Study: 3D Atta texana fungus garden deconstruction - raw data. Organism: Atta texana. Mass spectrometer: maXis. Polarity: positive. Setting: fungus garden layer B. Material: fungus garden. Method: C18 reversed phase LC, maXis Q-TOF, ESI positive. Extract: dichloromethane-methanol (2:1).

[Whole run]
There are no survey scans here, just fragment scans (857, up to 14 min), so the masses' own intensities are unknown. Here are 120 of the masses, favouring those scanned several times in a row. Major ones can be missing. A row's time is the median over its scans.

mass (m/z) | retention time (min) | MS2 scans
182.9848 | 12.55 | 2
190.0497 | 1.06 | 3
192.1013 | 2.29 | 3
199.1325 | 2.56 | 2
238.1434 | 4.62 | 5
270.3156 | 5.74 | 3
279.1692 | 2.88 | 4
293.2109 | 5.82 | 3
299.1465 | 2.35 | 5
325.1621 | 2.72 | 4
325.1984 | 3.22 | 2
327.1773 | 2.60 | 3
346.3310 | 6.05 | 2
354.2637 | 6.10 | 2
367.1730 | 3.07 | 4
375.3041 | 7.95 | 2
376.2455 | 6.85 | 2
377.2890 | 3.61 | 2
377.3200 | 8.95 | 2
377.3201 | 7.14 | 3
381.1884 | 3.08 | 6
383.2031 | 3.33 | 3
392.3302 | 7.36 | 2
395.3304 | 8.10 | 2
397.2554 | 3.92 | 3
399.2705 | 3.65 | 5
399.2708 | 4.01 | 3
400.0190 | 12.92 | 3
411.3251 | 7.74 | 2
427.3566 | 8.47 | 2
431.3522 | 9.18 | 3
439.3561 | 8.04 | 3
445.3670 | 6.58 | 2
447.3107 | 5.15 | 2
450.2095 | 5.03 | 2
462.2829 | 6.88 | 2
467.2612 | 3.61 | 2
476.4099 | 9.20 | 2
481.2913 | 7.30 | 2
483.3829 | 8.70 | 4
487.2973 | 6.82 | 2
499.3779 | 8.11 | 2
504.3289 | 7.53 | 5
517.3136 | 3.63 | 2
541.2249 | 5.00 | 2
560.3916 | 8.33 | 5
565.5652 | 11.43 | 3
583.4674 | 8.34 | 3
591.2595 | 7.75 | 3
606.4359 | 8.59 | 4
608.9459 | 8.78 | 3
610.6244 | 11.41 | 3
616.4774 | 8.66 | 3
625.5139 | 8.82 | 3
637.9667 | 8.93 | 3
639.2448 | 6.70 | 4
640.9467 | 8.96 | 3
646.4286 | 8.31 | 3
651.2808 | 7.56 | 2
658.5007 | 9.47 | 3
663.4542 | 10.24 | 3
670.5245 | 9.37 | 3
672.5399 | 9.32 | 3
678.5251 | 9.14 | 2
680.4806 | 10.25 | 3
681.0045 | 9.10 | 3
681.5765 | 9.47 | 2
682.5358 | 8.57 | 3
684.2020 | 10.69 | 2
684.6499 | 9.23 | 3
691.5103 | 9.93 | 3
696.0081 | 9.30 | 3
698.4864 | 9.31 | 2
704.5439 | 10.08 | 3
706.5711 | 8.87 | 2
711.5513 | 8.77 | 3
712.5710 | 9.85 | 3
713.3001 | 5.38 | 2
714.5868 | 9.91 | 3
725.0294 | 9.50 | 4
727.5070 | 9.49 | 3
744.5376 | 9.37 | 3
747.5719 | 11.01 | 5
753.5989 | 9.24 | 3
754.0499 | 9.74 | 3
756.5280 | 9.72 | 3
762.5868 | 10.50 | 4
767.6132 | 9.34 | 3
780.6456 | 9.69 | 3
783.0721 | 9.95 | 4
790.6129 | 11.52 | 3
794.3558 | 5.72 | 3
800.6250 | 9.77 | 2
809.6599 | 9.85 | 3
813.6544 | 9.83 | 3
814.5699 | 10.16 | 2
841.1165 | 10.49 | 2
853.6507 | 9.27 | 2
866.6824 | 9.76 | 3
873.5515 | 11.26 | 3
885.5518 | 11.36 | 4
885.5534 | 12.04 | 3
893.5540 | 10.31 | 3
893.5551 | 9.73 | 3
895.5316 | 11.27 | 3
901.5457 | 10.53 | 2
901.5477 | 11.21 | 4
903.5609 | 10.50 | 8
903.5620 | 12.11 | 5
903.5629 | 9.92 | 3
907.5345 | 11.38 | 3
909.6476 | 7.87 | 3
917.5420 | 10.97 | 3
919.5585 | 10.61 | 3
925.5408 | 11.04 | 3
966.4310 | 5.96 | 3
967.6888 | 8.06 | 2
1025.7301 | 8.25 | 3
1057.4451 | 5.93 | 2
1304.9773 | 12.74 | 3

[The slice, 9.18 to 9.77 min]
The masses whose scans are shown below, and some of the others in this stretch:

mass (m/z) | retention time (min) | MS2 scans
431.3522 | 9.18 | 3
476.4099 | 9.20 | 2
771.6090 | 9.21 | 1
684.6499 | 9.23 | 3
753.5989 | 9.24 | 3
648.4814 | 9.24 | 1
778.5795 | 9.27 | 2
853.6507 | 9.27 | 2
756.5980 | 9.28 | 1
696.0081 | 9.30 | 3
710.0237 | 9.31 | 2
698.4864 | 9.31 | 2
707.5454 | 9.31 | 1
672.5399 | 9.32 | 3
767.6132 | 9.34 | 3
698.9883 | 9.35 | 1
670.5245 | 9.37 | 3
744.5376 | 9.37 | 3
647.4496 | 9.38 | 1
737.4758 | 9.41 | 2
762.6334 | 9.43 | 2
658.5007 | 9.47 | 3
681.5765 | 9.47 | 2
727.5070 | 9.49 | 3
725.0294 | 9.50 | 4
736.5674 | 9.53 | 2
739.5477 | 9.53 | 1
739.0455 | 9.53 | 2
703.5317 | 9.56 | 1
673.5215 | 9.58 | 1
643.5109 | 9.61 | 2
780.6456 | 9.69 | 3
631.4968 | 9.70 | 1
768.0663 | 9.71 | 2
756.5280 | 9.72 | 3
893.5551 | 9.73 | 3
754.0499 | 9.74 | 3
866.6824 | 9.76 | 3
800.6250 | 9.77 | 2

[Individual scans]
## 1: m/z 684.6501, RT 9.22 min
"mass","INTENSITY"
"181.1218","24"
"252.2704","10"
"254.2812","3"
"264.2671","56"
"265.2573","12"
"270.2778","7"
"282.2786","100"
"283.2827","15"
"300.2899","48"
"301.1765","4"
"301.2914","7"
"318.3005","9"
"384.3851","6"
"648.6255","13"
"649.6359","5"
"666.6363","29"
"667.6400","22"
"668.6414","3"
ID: Tentatively the lipid Cer 42:0;O4 (C42H85NO5, [M+H]+). Estimated probability 0.52.
Peak formulas, by exact mass: 181.1218: C11H17O2+; 264.2671: C18H34N+; 270.2778: C17H36NO+; 282.2786: C18H36NO+; 300.2899: C18H38NO2+; 318.3005: C18H40NO3+; 384.3851: C24H50NO2+; 648.6255: C42H82NO3+ (loss of 2 H2O); 666.6363: C42H84NO4+ (loss of H2O)

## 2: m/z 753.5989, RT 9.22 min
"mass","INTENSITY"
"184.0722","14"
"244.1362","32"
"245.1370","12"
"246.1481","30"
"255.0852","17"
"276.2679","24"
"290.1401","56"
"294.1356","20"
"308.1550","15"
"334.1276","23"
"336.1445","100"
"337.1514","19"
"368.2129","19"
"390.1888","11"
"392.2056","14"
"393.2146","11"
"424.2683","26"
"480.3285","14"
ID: Tentatively the lipid HexCer 37:4;O2 (C43H77NO8, [M+NH4]+). This scan alone may not settle the call. Estimated probability 0.52.
Peak formulas, by exact mass: 246.1481: C15H20NO2+; 255.0852: C12H15O6+; 276.2679: C19H34N+; 290.1401: C19H18N2O+•; 294.1356: C18H18N2O2+•; 308.1550: C24H20+•; 334.1276: C17H20NO6+; 336.1445: C17H22NO6+; 337.1514: C17H23NO6+•; 368.2129: C27H28O+•; 392.2056: C21H30NO6+; 393.2146: C21H31NO6+•; 424.2683: C23H38NO6+

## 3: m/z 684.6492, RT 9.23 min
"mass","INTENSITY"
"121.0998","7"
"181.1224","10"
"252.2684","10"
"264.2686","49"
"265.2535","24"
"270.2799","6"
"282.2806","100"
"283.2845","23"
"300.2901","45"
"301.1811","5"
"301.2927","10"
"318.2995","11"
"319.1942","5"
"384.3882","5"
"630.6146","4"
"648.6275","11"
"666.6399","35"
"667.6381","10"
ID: Ion formula C42H86NO5+; adduct and structure open. Estimated probability 1.00.
Peak formulas, by exact mass: 181.1224: C11H17O2+; 252.2684: C17H34N+; 264.2686: C18H34N+; 265.2535: C18H33O+; 270.2799: C17H36NO+; 300.2901: C18H38NO2+; 318.2995: C18H40NO3+; 648.6275: C42H82NO3+ (loss of 2 H2O); 666.6399: C42H84NO4+ (loss of H2O)

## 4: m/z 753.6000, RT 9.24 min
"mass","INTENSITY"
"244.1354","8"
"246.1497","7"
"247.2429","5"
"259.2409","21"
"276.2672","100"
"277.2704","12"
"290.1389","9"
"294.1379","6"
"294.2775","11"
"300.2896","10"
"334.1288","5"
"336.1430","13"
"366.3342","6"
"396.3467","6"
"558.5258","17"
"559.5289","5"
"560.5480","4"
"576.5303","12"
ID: Tentatively the lipid HexCer 37:4;O2 (C43H77NO8, [M+NH4]+). Estimated probability 0.70.
Peak formulas, by exact mass: 246.1497: C15H20NO2+; 247.2429: C18H31+; 259.2409: C19H31+; 276.2672: C19H34N+; 290.1389: C16H20NO4+; 294.2775: C19H36NO+; 300.2896: C18H38NO2+; 334.1288: C17H20NO6+; 336.1430: C17H22NO6+; 396.3467: C24H46NO3+; 558.5258: C37H68NO2+

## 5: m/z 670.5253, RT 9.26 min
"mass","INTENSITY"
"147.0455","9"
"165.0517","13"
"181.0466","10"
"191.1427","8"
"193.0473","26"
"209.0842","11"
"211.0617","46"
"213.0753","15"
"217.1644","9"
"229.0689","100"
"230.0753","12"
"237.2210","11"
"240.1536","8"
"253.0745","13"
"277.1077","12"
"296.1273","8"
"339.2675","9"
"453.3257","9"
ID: Best ion formula, uncertain: C38H72NO8+. This scan alone may not settle the call.

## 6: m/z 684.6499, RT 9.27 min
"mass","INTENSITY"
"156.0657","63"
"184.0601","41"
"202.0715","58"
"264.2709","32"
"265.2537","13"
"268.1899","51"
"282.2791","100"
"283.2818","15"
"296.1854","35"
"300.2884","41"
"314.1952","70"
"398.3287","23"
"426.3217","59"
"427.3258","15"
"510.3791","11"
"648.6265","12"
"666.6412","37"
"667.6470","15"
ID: Ion C42H86NO5+, likely [M+H]+ of C42H85NO5; structure open.

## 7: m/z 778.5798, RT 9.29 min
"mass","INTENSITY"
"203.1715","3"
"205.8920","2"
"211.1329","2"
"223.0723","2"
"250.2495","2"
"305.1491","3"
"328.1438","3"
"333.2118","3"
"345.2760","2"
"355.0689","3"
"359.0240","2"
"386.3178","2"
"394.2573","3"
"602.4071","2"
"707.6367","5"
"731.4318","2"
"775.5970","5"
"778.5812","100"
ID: Best ion formula, uncertain: C43H81NNaO9+. This scan alone may not settle the call.

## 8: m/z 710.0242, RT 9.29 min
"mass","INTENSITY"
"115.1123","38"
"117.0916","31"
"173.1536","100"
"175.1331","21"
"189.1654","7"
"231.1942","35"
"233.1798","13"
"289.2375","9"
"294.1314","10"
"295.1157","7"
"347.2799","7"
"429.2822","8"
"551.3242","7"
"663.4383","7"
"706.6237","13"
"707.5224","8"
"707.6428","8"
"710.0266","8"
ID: Low-mass fragments fit 173.1536 C10H21O2+, 117.0916 C6H13O2+, 115.1123 C7H15O+. Ranked ion formulas (unconfirmed): C17H27N3NaO20P2S+, score 0.14. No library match.

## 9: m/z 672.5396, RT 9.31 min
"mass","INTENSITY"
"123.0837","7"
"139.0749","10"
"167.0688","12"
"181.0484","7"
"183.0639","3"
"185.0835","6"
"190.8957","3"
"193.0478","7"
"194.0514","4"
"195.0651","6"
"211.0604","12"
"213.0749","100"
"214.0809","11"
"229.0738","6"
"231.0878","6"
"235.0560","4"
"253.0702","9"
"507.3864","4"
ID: Best ion formula, uncertain: C38H74NO8+. Estimated probability 0.72.
Peak formulas, by exact mass: 139.0749: C8H11O2+; 195.0651: C10H11O4+; 211.0604: C10H11O5+; 213.0749: C10H13O5+; 253.0702: C12H13O6+

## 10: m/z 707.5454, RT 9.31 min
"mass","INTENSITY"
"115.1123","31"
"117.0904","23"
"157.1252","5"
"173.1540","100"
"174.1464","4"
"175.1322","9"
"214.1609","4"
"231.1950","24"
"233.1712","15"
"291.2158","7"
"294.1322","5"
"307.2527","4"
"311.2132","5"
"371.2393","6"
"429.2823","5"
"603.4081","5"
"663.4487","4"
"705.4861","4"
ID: Low-mass fragments fit 173.1540 C10H21O2+, 115.1123 C7H15O+. No formula scored well. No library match.

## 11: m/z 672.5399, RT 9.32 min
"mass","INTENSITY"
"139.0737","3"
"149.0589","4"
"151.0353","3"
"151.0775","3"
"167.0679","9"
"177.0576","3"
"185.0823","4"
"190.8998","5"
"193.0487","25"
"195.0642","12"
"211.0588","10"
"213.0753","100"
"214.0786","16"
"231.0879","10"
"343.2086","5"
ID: Best ion formula, uncertain: C38H74NO8+. Estimated probability 0.63.
Peak formulas, by exact mass: 149.0589: C9H9O2+; 193.0487: C10H9O4+; 195.0642: C10H11O4+; 213.0753: C10H13O5+

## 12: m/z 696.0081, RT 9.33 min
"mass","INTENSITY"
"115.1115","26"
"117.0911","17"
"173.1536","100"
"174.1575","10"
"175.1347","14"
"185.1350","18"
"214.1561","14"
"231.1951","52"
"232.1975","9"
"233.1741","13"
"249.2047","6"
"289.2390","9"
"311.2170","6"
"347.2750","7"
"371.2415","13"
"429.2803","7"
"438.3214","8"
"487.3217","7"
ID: Low-mass fragments fit 173.1536 C10H21O2+, 117.0911 C6H13O2+. No formula scored well. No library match.

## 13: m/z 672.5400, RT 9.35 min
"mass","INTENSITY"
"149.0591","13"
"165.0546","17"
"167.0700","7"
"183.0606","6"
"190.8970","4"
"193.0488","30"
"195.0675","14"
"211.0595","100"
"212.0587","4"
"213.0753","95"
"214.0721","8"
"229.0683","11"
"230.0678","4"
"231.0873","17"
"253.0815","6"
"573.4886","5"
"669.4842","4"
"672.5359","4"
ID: Best ion formula, uncertain: C38H74NO8+. This scan alone may not settle the call. Estimated probability 0.70.
Peak formulas, by exact mass: 149.0591: C9H9O2+; 165.0546: C9H9O3+; 167.0700: C9H11O3+; 193.0488: C10H9O4+; 195.0675: C13H9NO+•; 211.0595: C10H11O5+; 213.0753: C10H13O5+; 231.0873: C10H15O6+; 573.4886: C37H65O4+; 672.5359: precursor

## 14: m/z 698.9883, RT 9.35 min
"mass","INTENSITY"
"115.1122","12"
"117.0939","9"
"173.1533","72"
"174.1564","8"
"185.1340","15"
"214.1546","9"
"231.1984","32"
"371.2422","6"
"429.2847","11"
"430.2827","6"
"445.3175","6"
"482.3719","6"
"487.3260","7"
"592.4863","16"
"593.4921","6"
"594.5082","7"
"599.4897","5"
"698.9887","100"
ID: Low-mass fragments fit 115.1122 C7H15O+. No formula scored well. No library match.

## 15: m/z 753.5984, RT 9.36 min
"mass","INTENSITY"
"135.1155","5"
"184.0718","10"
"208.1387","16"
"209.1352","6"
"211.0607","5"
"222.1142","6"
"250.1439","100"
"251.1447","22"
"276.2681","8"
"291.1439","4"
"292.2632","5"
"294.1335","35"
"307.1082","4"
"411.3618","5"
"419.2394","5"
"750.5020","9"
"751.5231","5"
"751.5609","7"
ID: Tentatively the lipid HexCer 37:4;O2 (C43H77NO8, [M+NH4]+). This scan alone may not settle the call. Estimated probability 0.54.
Peak formulas, by exact mass: 211.0607: C10H11O5+; 250.1439: C14H20NO3+; 276.2681: C19H34N+; 291.1439: C13H23O7+; 292.2632: C19H34NO+; 294.1335: C15H20NO5+; 411.3618: C29H47O+; 419.2394: C19H35N2O8+

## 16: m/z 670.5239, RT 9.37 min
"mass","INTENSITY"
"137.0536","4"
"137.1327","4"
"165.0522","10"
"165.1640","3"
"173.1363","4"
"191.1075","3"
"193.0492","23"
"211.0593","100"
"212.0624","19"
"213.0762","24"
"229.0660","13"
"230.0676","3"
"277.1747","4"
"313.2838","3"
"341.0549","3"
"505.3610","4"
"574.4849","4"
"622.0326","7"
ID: Best ion formula, uncertain: C38H72NO8+. This scan alone may not settle the call. Estimated probability 0.79.
Peak formulas, by exact mass: 137.1327: C10H17+; 193.0492: C10H9O4+; 211.0593: C10H11O5+; 213.0762: C10H13O5+
Possible structures for C38H68O8 [M+NH4]+ (probability): CCCCCCCCCCCCC(O)C1CCC(C(O)CCC2CC(CCCCCC(O)CC3=CC(C)OC3=O)OC(C)(C)O2)O1 0.10; CCCCCCCCCCCCC(O)C1CCC(C(O)CCCC2OC(C)(C)OC2CCCCCC(O)CC2=CC(C)OC2=O)O1 0.09; CCCCCCCCCCCCCCC(O)C1CC(O)C(C2CCC(CCCCCC(O)CC3=CC(C)OC3=O)OC(C)(C)O2)O1 0.03; CCCCCCCCCCCCC1OC(C)(C)OC1CCC(O)C1CCC(CC(O)CCCCCC(O)CC2=CC(C)OC2=O)O1 0.03; CCCCCCCCCCCCC(O)C1CCC(C(O)CCC(O)C2CCC(CCCCCCC(O)CC3=CC(C)OC3=O)O2)O1 0.03; other 0.72

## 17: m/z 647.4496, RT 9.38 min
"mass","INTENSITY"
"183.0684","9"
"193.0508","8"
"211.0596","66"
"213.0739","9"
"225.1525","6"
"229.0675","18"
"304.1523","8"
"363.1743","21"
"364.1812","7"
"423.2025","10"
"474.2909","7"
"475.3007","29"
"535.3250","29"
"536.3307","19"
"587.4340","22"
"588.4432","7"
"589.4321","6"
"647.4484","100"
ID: Ion C36H64NaO8+, likely [M+Na]+ of C36H64O8; structure open. This scan alone may not settle the call. Estimated probability 0.80.
Peak formulas, by exact mass: 211.0596: C10H11O5+; 213.0739: C8H14NaO5+; 229.0675: C8H14NaO6+; 475.3007: C26H44NaO6+; 535.3250: C28H48NaO8+; 536.3307: C28H49NaO8+•; 647.4484: precursor

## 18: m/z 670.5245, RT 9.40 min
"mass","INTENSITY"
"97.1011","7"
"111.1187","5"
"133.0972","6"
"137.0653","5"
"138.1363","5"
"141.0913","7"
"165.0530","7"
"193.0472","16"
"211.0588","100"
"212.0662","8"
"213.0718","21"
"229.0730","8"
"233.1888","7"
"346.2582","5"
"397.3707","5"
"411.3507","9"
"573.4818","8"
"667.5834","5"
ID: Best ion formula, uncertain: C38H72NO8+. This scan alone may not settle the call.

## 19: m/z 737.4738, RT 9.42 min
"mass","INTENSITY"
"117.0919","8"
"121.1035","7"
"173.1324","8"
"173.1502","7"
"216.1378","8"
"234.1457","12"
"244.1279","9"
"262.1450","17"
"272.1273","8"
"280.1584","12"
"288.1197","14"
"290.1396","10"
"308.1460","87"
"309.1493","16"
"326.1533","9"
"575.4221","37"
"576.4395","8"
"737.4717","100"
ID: Losses from the precursor: C6H10O5 to 575.4221. Low-mass fragments fit 173.1324 C13H17+. No formula scored well. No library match.

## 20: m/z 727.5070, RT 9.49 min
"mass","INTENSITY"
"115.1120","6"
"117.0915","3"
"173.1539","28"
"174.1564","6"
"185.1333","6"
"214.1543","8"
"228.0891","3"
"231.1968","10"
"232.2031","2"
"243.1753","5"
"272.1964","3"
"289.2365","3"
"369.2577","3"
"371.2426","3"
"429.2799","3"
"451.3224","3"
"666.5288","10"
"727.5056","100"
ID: Low-mass fragments fit 173.1539 C10H21O2+, 117.0915 C6H13O2+, 115.1120 C7H15O+. No formula scored well. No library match.

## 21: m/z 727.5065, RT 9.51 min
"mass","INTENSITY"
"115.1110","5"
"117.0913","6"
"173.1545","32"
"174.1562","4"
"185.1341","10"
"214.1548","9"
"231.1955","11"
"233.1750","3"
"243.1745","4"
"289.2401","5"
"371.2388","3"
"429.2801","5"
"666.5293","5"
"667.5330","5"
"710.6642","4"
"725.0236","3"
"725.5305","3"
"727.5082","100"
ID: Low-mass fragments fit 117.0913 C6H13O2+. No formula scored well. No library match.

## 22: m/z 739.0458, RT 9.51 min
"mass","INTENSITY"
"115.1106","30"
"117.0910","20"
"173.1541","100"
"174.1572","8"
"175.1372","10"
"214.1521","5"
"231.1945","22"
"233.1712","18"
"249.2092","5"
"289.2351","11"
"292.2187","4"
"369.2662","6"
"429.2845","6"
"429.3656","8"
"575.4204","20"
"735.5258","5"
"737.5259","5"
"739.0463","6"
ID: Low-mass fragments fit 173.1541 C10H21O2+, 117.0910 C6H13O2+. No formula scored well. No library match.

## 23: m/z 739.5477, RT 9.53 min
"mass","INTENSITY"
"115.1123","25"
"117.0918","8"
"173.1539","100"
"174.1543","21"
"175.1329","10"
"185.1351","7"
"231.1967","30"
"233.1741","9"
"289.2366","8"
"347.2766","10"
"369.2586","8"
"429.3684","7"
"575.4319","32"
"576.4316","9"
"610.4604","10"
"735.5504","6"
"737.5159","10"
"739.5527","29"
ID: Low-mass fragments fit 173.1539 C10H21O2+, 115.1123 C7H15O+. No formula scored well. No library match.

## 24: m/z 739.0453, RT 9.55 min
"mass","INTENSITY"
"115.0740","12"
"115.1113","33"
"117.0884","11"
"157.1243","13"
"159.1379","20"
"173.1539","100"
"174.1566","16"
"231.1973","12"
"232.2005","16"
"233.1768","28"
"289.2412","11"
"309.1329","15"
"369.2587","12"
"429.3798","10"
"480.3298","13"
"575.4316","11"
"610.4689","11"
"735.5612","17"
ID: Low-mass fragments fit 173.1539 C10H21O2+, 159.1379 C9H19O2+. No formula scored well. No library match.

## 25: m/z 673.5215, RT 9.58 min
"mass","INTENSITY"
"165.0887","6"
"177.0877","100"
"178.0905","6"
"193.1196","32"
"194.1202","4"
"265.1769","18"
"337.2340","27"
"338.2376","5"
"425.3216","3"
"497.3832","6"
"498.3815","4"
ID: Ranked ion formulas (unconfirmed): C35H75N2NaO6P+, score 0.17. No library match.

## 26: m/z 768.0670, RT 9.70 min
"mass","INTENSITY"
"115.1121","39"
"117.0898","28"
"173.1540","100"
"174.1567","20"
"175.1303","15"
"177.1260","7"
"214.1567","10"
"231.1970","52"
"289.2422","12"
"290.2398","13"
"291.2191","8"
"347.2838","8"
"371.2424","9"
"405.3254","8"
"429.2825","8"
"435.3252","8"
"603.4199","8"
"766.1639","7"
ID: Low-mass fragments fit 173.1540 C10H21O2+, 115.1121 C7H15O+. No formula scored well. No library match.

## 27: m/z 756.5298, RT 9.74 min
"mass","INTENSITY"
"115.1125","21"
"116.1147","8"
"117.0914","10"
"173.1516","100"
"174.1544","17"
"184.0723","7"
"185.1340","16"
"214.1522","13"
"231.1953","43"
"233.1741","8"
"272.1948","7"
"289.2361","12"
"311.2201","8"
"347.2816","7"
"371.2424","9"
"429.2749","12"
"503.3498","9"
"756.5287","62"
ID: Low-mass fragments fit 117.0914 C6H13O2+, 115.1125 C7H15O+. No formula scored well. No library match.

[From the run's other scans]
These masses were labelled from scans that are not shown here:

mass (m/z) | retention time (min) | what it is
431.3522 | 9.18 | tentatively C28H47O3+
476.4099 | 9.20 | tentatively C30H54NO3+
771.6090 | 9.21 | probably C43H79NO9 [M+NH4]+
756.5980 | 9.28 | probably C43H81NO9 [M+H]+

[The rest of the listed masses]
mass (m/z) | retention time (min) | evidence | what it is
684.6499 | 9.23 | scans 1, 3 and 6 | tentatively Cer 42:0;O4, C42H85NO5 [M+H]+
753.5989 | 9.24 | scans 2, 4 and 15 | tentatively HexCer 37:4;O2, C43H77NO8 [M+NH4]+
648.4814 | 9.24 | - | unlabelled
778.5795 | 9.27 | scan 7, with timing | probably [M+Na]+ of the molecule that gives 756.5980 (C43H81NO9)
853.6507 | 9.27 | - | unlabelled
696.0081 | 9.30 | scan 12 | unlabelled
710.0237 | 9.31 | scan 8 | unlabelled
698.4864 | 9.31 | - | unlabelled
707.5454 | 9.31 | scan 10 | unlabelled
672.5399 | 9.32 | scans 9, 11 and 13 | tentatively C38H74NO8+
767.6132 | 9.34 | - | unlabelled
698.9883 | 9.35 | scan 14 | unlabelled
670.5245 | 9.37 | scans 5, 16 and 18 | tentatively C38H72NO8+
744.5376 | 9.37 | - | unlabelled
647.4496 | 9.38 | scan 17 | probably C36H64O8 [M+Na]+
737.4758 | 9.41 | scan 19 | unlabelled
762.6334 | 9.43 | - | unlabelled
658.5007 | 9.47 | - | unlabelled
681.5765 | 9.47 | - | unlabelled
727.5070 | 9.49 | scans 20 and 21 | unlabelled
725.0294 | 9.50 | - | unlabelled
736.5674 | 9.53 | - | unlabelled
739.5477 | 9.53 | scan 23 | unlabelled
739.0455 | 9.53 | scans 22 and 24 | unlabelled
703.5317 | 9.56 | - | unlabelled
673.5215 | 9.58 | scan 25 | unlabelled
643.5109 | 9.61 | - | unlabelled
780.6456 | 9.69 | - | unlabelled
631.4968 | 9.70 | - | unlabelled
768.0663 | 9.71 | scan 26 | unlabelled
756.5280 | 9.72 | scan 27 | unlabelled
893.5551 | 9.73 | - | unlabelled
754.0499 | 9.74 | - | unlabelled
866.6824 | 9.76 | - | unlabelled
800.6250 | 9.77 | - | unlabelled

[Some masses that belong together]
- At 9.28 min, 2 masses probably come from one molecule, C43H81NO9: 756.5980 [M+H]+ and 778.5795 [M+Na]+.